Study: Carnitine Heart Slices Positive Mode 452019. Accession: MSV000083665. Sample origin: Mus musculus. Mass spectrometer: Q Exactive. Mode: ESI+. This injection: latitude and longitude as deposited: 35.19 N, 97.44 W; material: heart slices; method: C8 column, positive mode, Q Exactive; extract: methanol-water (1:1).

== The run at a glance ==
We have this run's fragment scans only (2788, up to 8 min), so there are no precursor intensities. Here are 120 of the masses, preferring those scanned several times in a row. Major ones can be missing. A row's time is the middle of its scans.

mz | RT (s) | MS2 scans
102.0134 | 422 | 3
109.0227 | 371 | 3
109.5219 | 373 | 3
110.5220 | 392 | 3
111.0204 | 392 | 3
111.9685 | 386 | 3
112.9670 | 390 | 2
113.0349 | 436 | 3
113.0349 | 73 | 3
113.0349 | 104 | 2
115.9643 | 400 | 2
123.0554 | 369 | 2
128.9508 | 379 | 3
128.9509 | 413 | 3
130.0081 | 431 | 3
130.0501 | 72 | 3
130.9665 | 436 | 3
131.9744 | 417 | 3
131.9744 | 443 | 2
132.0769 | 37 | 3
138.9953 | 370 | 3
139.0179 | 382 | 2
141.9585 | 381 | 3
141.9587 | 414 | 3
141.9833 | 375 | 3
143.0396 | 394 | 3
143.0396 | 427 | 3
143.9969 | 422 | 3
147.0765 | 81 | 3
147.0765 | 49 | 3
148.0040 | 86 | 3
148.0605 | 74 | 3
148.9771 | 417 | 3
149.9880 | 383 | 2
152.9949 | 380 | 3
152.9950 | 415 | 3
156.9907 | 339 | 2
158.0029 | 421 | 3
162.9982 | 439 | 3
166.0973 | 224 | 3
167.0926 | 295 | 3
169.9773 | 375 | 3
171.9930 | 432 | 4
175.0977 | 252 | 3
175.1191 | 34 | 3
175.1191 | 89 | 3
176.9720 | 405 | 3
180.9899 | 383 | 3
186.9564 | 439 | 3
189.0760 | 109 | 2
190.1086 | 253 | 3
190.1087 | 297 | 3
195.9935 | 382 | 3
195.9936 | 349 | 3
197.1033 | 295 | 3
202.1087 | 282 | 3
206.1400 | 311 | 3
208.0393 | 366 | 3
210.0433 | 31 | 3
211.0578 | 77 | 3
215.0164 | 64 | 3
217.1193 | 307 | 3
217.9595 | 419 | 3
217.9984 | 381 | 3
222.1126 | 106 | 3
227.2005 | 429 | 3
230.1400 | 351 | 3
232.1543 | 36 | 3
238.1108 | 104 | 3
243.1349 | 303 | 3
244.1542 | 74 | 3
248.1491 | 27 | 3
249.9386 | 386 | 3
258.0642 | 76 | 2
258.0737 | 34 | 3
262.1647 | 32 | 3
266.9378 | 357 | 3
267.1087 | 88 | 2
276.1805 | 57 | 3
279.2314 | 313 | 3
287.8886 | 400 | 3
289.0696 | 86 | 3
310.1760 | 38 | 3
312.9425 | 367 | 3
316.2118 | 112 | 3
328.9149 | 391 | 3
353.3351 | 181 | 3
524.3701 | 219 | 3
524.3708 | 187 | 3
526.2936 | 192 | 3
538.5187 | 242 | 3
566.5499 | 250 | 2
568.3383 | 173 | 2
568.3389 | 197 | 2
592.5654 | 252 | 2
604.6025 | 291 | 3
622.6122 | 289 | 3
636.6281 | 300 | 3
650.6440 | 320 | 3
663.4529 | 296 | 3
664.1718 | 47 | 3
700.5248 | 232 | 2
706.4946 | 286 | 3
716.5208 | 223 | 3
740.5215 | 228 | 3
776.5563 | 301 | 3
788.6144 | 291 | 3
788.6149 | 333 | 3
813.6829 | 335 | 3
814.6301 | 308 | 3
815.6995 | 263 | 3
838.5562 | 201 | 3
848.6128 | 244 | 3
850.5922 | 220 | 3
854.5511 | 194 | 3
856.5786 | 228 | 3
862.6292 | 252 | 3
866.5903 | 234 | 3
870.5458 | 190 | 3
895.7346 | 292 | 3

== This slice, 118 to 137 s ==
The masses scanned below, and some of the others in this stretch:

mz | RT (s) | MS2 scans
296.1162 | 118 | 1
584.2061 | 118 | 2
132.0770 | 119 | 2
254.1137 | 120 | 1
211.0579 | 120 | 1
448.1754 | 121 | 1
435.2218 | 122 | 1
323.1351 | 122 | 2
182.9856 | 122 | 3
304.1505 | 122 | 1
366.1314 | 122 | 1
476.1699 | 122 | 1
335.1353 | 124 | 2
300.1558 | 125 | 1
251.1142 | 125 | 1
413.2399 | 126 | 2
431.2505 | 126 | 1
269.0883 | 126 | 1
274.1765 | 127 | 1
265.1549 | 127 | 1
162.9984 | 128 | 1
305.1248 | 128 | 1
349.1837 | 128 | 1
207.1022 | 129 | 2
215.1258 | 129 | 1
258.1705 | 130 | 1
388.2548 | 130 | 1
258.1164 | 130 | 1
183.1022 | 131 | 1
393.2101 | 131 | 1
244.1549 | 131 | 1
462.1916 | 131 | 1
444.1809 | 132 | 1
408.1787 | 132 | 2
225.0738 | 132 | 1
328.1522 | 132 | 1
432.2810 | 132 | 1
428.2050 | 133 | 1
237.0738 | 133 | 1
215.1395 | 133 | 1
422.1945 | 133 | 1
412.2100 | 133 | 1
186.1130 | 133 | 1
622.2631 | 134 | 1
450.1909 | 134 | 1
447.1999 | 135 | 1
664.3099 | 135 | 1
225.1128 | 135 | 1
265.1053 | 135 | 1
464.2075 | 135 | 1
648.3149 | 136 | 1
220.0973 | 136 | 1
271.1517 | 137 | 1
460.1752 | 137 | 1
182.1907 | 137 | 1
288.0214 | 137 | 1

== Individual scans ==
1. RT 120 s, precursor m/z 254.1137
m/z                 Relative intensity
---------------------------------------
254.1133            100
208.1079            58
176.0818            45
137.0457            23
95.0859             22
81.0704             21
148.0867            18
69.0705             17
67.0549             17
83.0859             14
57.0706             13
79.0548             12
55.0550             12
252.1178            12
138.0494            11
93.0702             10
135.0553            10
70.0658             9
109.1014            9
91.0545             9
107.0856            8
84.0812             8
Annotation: Small ions: 148.0867 C8H10N3+, 109.1014 C8H13+, 107.0856 C8H11+, 95.0859 C7H11+, 93.0702 C7H9+, 91.0545 C7H7+, 84.0812 C5H10N+, 83.0859 C6H11+, 81.0704 C6H9+, 79.0548 C6H7+, 70.0658 C4H8N+, 69.0705 C5H9+, 67.0549 C5H7+, 57.0706 C4H9+, 55.0550 C4H7+. Commonly read as 91.0545 (benzyl or tropylium), 70.0658 (proline immonium), though other structures fit. No confident formula. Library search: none.

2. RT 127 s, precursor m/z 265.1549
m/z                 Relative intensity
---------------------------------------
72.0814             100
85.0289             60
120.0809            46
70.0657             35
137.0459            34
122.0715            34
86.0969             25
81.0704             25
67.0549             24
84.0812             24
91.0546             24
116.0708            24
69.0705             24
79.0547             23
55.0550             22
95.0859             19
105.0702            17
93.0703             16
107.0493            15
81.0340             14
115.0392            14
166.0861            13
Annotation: Tentatively Valylphenylalanine, CC(C)C(N)C(=O)NC(Cc1ccccc1)C(=O)O or a related isomer (C14H20N2O3, [M+H]+). This scan alone may not settle the call.
Possible structures for C14H20N2O3 [M+H]+ (probability):
- 17% Valylphenylalanine, CC(C)C(N)C(=O)NC(Cc1ccccc1)C(=O)O
- 83% not listed
Peaks:
- 55.0550 C4H7+
- 67.0549 C5H7+
- 69.0705 C5H9+
- 70.0657 C4H8N+
- 72.0814 C4H10N+
- 79.0547 C6H7+
- 81.0340 C5H5O+
- 81.0704 C6H9+
- 84.0812 C5H10N+
- 85.0289 C4H5O2+
- 86.0969 C5H12N+
- 91.0546 C7H7+
- 93.0703 C7H9+
- 95.0859 C7H11+
- 105.0702 C8H9+
- 107.0493 C7H7O+
- 115.0392 C5H7O3+
- 116.0708 C5H10NO2+
- 120.0809 C8H10N+
- 166.0861 C9H12NO2+

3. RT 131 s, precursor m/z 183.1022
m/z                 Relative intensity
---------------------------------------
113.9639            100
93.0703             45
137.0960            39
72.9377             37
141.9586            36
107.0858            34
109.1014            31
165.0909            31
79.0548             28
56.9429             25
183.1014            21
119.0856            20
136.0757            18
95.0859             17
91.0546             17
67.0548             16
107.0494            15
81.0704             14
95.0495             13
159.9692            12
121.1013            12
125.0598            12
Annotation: Best ion formula, uncertain: C10H15O3+. This scan alone may not settle the call.
Peaks:
- 67.0548 C5H7+
- 79.0548 C6H7+
- 81.0704 C6H9+
- 91.0546 C7H7+
- 93.0703 C7H9+
- 95.0495 C6H7O+
- 95.0859 C7H11+
- 107.0494 C7H7O+
- 107.0858 C8H11+
- 109.1014 C8H13+
- 119.0856 C9H11+
- 121.1013 C9H13+
- 125.0598 C7H9O2+
- 137.0960 C9H13O+
- 165.0909 C10H13O2+
- 183.1014 precursor

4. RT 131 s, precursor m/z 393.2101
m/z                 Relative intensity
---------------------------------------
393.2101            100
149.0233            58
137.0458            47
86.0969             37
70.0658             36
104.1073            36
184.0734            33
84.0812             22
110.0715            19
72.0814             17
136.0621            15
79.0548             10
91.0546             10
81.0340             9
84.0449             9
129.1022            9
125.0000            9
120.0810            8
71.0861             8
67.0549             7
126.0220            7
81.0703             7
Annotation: Small ions: 136.0621 C5H6N5+, 120.0810 C8H10N+, 110.0715 C5H8N3+, 104.1073 C5H14NO+, 91.0546 C7H7+, 86.0969 C5H12N+, 84.0812 C5H10N+, 84.0449 C4H6NO+, 81.0703 C6H9+, 81.0340 C5H5O+, 79.0548 C6H7+, 72.0814 C4H10N+, 71.0861 C5H11+, 70.0658 C4H8N+, 67.0549 C5H7+. Commonly read as 136.0621 (protonated adenine), 110.0715 (histidine immonium), 104.1073 (choline), though other structures fit. No confident formula. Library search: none.

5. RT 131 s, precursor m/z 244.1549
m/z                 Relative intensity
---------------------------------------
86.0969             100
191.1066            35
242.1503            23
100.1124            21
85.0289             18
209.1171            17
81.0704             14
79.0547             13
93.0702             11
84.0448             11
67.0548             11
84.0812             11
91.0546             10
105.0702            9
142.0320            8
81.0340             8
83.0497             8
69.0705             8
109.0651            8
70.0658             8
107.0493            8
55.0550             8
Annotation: Small ions: 109.0651 C7H9O+, 100.1124 C6H14N+, 93.0702 C7H9+, 86.0969 C5H12N+, 85.0289 C4H5O2+, 84.0812 C5H10N+, 84.0448 C4H6NO+, 83.0497 C5H7O+, 81.0704 C6H9+, 81.0340 C5H5O+, 79.0547 C6H7+, 70.0658 C4H8N+, 69.0705 C5H9+, 67.0548 C5H7+, 55.0550 C4H7+. Commonly read as 86.0969 (leucine or isoleucine immonium), though other structures fit. Ranked ion formulas (unconfirmed): C12H22NO4+, score 0.42. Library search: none.

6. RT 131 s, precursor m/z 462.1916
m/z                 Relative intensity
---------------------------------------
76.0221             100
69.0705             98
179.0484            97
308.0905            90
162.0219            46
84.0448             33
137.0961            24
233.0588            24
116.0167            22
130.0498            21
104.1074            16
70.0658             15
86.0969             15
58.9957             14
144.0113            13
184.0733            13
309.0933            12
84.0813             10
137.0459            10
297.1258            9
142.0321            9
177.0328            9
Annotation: Small ions: 130.0498 C5H8NO3+, 104.1074 C5H14NO+, 86.0969 C5H12N+, 84.0813 C5H10N+, 84.0448 C4H6NO+, 70.0658 C4H8N+, 69.0705 C5H9+. Commonly read as 104.1074 (choline), 84.0448 (glutamate or glutamine fragment), though other structures fit. Ranked ion formulas (unconfirmed): C19H32N3O8S+, score 0.21. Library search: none.

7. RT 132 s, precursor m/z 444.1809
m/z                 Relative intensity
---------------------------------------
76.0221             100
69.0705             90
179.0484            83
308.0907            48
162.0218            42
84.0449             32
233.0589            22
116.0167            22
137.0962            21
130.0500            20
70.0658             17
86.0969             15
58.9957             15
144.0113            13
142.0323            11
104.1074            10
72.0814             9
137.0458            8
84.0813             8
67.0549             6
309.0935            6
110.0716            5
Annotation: C19H30N3O7S+; most likely C19H29N3O7S as [M+H]+. No structure assigned.
Possible structures for C19H29N3O7S [M+H]+ (probability):
- 20% CCCCC=CC=CC(=O)NC(CCC(=O)NC(CS)C(=O)NCC(=O)O)C(=O)O (in silico)
- 80% not listed
Peaks:
- 58.9957 C2H3S+
- 67.0549 C5H7+
- 69.0705 C5H9+
- 70.0658 C4H8N+
- 72.0814 C4H10N+
- 76.0221 C2H6NS+
- 84.0449 C4H6NO+
- 84.0813 C5H10N+
- 86.0969 C5H12N+
- 104.1074 C5H14NO+
- 110.0716 C5H8N3+
- 116.0167 C4H6NOS+
- 130.0500 C5H8NO3+
- 137.0458 C4H9O5+
- 137.0962 C9H13O+
- 142.0323 C6H8NOS+
- 144.0113 C5H6NO2S+
- 162.0218 C5H8NO3S+
- 179.0484 C5H11N2O3S+
- 308.0907 C10H18N3O6S+

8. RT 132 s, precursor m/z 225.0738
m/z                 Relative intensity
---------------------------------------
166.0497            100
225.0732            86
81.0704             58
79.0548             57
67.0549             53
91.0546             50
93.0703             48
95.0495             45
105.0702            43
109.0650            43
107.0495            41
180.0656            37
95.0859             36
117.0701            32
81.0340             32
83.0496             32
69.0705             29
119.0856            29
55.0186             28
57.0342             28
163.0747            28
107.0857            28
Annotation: Small ions: 109.0650 C7H9O+, 95.0859 C7H11+, 95.0495 C6H7O+, 93.0703 C7H9+, 83.0496 C5H7O+, 81.0704 C6H9+, 81.0340 C5H5O+, 79.0548 C6H7+, 69.0705 C5H9+, 67.0549 C5H7+, 57.0342 C3H5O+, 55.0186 C3H3O+. No confident formula. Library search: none.

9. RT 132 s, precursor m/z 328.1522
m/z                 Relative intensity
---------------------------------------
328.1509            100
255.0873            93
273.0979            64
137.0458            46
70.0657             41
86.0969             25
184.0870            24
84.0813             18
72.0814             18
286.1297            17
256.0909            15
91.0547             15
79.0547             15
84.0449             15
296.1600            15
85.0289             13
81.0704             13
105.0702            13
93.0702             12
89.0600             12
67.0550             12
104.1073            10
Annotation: Small ions: 105.0702 C8H9+, 104.1073 C5H14NO+, 93.0702 C7H9+, 91.0547 C7H7+, 89.0600 C4H9O2+, 86.0969 C5H12N+, 85.0289 C4H5O2+, 84.0813 C5H10N+, 84.0449 C4H6NO+, 81.0704 C6H9+, 79.0547 C6H7+, 72.0814 C4H10N+, 70.0657 C4H8N+, 67.0550 C5H7+. Commonly read as 91.0547 (benzyl or tropylium), 84.0813 (lysine or pipecolate immonium), 84.0449 (glutamate or glutamine fragment), though other structures fit. No confident formula. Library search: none.

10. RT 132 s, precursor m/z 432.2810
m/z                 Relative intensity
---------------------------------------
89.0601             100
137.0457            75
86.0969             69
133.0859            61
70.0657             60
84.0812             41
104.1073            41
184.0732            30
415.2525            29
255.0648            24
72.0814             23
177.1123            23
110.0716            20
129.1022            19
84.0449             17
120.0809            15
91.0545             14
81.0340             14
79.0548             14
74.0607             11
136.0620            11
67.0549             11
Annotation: Small ions: 120.0809 C8H10N+, 110.0716 C5H8N3+, 104.1073 C5H14NO+, 91.0545 C7H7+, 89.0601 C4H9O2+, 86.0969 C5H12N+, 84.0812 C5H10N+, 84.0449 C4H6NO+, 81.0340 C5H5O+, 79.0548 C6H7+, 74.0607 C3H8NO+, 72.0814 C4H10N+, 70.0657 C4H8N+, 67.0549 C5H7+. Commonly read as 120.0809 (phenylalanine immonium), 110.0716 (histidine immonium), 104.1073 (choline), though other structures fit. No confident formula. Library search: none.

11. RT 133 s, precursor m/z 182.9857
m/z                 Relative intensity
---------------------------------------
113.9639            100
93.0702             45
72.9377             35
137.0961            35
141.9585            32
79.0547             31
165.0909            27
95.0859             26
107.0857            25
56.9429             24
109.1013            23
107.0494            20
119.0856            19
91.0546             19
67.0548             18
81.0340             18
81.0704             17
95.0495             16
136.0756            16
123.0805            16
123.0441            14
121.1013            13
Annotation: Probably not a sample metabolite as such: iron adduct ion, FeC5H7N2O2+. This scan alone may not settle the call.

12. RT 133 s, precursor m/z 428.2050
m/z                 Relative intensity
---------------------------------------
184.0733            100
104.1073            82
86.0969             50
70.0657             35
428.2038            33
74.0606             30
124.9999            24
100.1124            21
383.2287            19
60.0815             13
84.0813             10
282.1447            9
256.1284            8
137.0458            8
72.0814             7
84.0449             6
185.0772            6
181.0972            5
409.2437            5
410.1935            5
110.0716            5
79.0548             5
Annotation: Probably LPC 9:1;O2, C17H34NO9P, as [M+H]+.
Peaks:
- 60.0815 C3H10N+
- 70.0657 C4H8N+
- 72.0814 C4H10N+
- 74.0606 C3H8NO+
- 79.0548 C6H7+
- 84.0449 C4H6NO+
- 84.0813 C5H10N+
- 86.0969 C5H12N+
- 100.1124 C6H14N+
- 104.1073 C5H14NO+
- 124.9999 C2H6O4P+
- 137.0458 C4H9O5+
- 184.0733 C5H15NO4P+
- 410.1935 C17H33NO8P+
- 428.2038 precursor

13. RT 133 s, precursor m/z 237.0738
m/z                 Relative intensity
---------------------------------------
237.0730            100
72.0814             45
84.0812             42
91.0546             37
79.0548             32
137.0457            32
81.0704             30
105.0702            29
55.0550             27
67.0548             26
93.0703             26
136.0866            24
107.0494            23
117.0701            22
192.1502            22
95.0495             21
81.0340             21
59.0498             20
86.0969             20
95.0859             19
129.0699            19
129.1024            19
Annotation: Small ions: 129.0699 C10H9+, 107.0494 C7H7O+, 105.0702 C8H9+, 95.0859 C7H11+, 95.0495 C6H7O+, 93.0703 C7H9+, 91.0546 C7H7+, 86.0969 C5H12N+, 84.0812 C5H10N+, 81.0704 C6H9+, 81.0340 C5H5O+, 79.0548 C6H7+, 72.0814 C4H10N+, 67.0548 C5H7+, 59.0498 C3H7O+, 55.0550 C4H7+. Commonly read as 91.0546 (benzyl or tropylium), 86.0969 (leucine or isoleucine immonium), 84.0812 (lysine or pipecolate immonium), though other structures fit. No confident formula. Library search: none.

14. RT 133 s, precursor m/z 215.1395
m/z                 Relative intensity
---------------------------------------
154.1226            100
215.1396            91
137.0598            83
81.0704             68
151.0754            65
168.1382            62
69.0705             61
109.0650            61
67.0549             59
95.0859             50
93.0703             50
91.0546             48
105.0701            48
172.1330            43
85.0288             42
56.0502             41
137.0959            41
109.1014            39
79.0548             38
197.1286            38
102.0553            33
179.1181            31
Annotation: C10H19N2O3+; most likely C10H18N2O3 as [M+H]+. No structure assigned.
Peaks:
- 56.0502 C3H6N+
- 67.0549 C5H7+
- 69.0705 C5H9+
- 79.0548 C6H7+
- 81.0704 C6H9+
- 85.0288 C4H5O2+
- 91.0546 C7H7+
- 93.0703 C7H9+
- 95.0859 C7H11+
- 102.0553 C4H8NO2+
- 105.0701 C8H9+
- 109.0650 C7H9O+
- 109.1014 C8H13+
- 137.0598 C8H9O2+
- 137.0959 C9H13O+
- 151.0754 C9H11O2+
- 154.1226 C9H16NO+
- 172.1330 C9H18NO2+
- 179.1181 C10H15N2O+
- 197.1286 C10H17N2O2+
- 215.1396 precursor

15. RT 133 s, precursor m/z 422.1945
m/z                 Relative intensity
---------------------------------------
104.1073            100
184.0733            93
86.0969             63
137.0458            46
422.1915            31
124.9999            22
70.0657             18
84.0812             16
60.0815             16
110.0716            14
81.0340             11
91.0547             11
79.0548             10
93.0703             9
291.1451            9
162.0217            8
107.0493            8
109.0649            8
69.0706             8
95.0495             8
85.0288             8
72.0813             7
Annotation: Small ions: 110.0716 C5H8N3+, 104.1073 C5H14NO+, 95.0495 C6H7O+, 93.0703 C7H9+, 91.0547 C7H7+, 86.0969 C5H12N+, 85.0288 C4H5O2+, 84.0812 C5H10N+, 81.0340 C5H5O+, 79.0548 C6H7+, 72.0813 C4H10N+, 70.0657 C4H8N+, 69.0706 C5H9+, 60.0815 C3H10N+. Commonly read as 104.1073 (choline), 84.0812 (lysine or pipecolate immonium), 70.0657 (proline immonium), though other structures fit. No confident formula. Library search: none.

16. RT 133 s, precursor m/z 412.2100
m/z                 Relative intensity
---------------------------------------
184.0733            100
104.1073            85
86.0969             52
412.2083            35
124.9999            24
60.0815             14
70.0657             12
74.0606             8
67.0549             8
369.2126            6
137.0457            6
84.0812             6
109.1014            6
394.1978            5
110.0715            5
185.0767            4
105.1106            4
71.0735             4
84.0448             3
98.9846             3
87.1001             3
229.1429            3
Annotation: Tentatively the lipid LPC 9:1;O (C17H34NO8P, [M+H]+).
Peaks:
- 60.0815 C3H10N+
- 67.0549 C5H7+
- 70.0657 C4H8N+
- 74.0606 C3H8NO+
- 84.0812 C5H10N+
- 86.0969 C5H12N+
- 104.1073 C5H14NO+
- 109.1014 C8H13+
- 124.9999 C2H6O4P+
- 137.0457 C4H9O5+
- 184.0733 C5H15NO4P+
- 412.2083 precursor

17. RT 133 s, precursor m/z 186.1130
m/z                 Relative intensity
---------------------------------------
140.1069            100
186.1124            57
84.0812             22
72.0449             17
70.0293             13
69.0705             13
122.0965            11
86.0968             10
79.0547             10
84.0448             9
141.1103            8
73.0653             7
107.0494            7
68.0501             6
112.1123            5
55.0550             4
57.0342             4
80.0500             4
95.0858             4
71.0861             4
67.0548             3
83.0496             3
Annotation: C9H16NO3+; most likely C9H15NO3 as [M+H]+. No structure assigned.
Peaks:
- 68.0501 C4H6N+
- 69.0705 C5H9+
- 70.0293 C3H4NO+
- 72.0449 C3H6NO+
- 73.0653 C4H9O+
- 79.0547 C6H7+
- 84.0448 C4H6NO+
- 84.0812 C5H10N+
- 86.0968 C5H12N+
- 107.0494 C7H7O+
- 112.1123 C7H14N+
- 122.0965 C8H12N+
- 140.1069 C8H14NO+
- 186.1124 precursor

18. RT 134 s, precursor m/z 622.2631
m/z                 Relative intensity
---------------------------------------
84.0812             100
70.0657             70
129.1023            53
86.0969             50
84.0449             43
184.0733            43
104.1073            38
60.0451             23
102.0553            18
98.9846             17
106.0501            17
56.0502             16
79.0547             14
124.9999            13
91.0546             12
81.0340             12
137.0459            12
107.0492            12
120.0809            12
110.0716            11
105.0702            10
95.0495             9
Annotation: Small ions: 120.0809 C8H10N+, 110.0716 C5H8N3+, 106.0501 C3H8NO3+, 105.0702 C8H9+, 104.1073 C5H14NO+, 102.0553 C4H8NO2+, 95.0495 C6H7O+, 91.0546 C7H7+, 86.0969 C5H12N+, 84.0812 C5H10N+, 84.0449 C4H6NO+, 81.0340 C5H5O+, 79.0547 C6H7+, 70.0657 C4H8N+, 60.0451 C2H6NO+, 56.0502 C3H6N+. Commonly read as 104.1073 (choline), 84.0812 (lysine or pipecolate immonium), 84.0449 (glutamate or glutamine fragment), though other structures fit. No confident formula. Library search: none.

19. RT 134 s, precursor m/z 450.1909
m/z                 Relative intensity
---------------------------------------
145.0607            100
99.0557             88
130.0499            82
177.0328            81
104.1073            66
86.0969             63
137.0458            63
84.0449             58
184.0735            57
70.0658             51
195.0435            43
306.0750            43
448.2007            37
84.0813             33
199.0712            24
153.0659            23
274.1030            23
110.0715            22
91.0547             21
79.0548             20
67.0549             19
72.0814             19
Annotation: Small ions: 145.0607 C5H9N2O3+, 130.0499 C5H8NO3+, 110.0715 C5H8N3+, 104.1073 C5H14NO+, 99.0557 C4H7N2O+, 91.0547 C7H7+, 86.0969 C5H12N+, 84.0813 C5H10N+, 84.0449 C4H6NO+, 79.0548 C6H7+, 72.0814 C4H10N+, 70.0658 C4H8N+, 67.0549 C5H7+. Commonly read as 110.0715 (histidine immonium), 104.1073 (choline), 91.0547 (benzyl or tropylium), though other structures fit. No confident formula. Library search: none.

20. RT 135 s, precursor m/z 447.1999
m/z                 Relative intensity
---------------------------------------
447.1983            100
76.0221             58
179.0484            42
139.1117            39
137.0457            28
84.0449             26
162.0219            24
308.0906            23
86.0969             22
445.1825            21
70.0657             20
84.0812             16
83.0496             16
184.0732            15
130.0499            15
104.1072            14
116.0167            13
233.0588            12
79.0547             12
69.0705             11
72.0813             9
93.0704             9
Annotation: Small ions: 130.0499 C5H8NO3+, 104.1072 C5H14NO+, 93.0704 C7H9+, 86.0969 C5H12N+, 84.0812 C5H10N+, 84.0449 C4H6NO+, 83.0496 C5H7O+, 79.0547 C6H7+, 72.0813 C4H10N+, 70.0657 C4H8N+, 69.0705 C5H9+. Commonly read as 104.1072 (choline), 84.0812 (lysine or pipecolate immonium), 84.0449 (glutamate or glutamine fragment), though other structures fit. No confident formula. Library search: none.

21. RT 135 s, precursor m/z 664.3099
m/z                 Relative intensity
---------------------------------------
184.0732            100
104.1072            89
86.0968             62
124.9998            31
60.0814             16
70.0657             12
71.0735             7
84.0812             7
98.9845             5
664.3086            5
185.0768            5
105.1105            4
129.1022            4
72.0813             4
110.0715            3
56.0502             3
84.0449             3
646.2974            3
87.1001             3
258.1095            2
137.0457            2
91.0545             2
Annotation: Small ions: 104.1072 C5H14NO+, 86.0968 C5H12N+, 84.0812 C5H10N+, 70.0657 C4H8N+, 60.0814 C3H10N+. Commonly read as 104.1072 (choline), though other structures fit. No confident formula. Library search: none.

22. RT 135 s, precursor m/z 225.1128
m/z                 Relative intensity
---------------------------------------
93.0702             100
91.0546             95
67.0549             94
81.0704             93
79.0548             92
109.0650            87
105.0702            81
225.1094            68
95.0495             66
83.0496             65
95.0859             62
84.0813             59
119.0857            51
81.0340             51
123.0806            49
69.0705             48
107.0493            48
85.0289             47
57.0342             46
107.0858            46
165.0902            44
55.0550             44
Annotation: Mass differences fit C5H8O4 to 93.0702, C6H10O4 to 79.0548. Small ions: 119.0857 C9H11+, 109.0650 C7H9O+, 107.0858 C8H11+, 107.0493 C7H7O+, 105.0702 C8H9+, 95.0859 C7H11+, 95.0495 C6H7O+, 93.0702 C7H9+, 91.0546 C7H7+, 85.0289 C4H5O2+, 84.0813 C5H10N+, 83.0496 C5H7O+, 81.0704 C6H9+, 81.0340 C5H5O+, 79.0548 C6H7+, 69.0705 C5H9+, 67.0549 C5H7+, 57.0342 C3H5O+, 55.0550 C4H7+. Commonly read as 91.0546 (benzyl or tropylium), 84.0813 (lysine or pipecolate immonium), though other structures fit. Ranked ion formulas (unconfirmed): C13H13N4+, score 0.10. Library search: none.

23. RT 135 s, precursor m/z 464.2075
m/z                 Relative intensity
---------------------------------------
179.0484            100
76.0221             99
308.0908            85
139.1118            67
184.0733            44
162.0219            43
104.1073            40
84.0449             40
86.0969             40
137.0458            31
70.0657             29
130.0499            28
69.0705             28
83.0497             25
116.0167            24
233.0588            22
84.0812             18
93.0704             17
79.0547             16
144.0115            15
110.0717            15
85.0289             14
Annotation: Small ions: 130.0499 C5H8NO3+, 110.0717 C5H8N3+, 104.1073 C5H14NO+, 93.0704 C7H9+, 86.0969 C5H12N+, 85.0289 C4H5O2+, 84.0812 C5H10N+, 84.0449 C4H6NO+, 83.0497 C5H7O+, 79.0547 C6H7+, 70.0657 C4H8N+, 69.0705 C5H9+. Commonly read as 104.1073 (choline), 84.0812 (lysine or pipecolate immonium), 84.0449 (glutamate or glutamine fragment), though other structures fit. Ranked ion formulas (unconfirmed): C19H34N3O8S+, score 0.11. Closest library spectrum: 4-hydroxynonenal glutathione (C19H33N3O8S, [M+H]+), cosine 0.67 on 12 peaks; too weak to name it. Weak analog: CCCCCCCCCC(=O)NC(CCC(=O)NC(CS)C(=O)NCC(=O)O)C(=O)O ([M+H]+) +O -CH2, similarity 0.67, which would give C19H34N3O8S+.

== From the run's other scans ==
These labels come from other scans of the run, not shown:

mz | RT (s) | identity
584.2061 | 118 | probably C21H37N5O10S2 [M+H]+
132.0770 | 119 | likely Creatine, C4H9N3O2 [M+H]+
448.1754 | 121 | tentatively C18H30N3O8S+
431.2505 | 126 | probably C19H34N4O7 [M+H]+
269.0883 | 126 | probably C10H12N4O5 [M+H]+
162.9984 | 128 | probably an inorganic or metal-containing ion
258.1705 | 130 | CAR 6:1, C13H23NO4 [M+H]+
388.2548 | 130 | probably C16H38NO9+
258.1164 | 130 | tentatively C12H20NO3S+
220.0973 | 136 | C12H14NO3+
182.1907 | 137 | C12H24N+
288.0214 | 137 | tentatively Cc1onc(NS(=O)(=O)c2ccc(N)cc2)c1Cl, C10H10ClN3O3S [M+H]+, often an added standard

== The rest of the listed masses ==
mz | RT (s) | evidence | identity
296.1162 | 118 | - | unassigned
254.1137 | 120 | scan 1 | unassigned
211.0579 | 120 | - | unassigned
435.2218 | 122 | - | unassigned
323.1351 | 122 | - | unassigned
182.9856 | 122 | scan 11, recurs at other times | probably an iron adduct ion (perhaps background, or a peak's tail)
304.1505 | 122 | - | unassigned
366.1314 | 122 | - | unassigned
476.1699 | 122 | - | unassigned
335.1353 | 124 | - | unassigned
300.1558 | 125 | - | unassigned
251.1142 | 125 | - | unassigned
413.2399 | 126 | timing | probably [M+H-H2O]+ of the molecule that gives 431.2505 (C19H34N4O7)
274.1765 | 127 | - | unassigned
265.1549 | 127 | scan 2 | tentatively Valylphenylalanine or an isomer, C14H20N2O3 [M+H]+
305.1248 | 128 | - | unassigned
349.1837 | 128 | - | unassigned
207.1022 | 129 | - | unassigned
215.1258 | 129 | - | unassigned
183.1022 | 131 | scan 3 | tentatively C10H15O3+
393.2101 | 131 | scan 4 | unassigned
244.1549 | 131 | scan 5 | unassigned
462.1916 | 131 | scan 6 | unassigned
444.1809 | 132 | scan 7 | probably C19H29N3O7S [M+H]+
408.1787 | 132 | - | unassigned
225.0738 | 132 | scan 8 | unassigned
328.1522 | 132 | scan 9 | unassigned
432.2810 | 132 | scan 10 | unassigned
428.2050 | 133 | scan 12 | likely LPC 9:1;O2, C17H34NO9P [M+H]+
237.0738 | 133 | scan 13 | unassigned
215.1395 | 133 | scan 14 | probably C10H18N2O3 [M+H]+
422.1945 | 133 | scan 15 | unassigned
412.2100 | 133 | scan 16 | tentatively LPC 9:1;O, C17H34NO8P [M+H]+
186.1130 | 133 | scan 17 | probably C9H15NO3 [M+H]+
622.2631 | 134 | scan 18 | unassigned
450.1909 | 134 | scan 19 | unassigned
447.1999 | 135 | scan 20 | unassigned
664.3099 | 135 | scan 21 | unassigned
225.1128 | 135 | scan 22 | unassigned
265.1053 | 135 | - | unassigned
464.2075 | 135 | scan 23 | unassigned
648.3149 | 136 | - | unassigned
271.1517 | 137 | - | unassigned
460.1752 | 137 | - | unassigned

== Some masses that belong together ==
- At 126 s, 2 masses probably come from one molecule, C19H34N4O7: 431.2505 [M+H]+ and 413.2399 [M+H-H2O]+.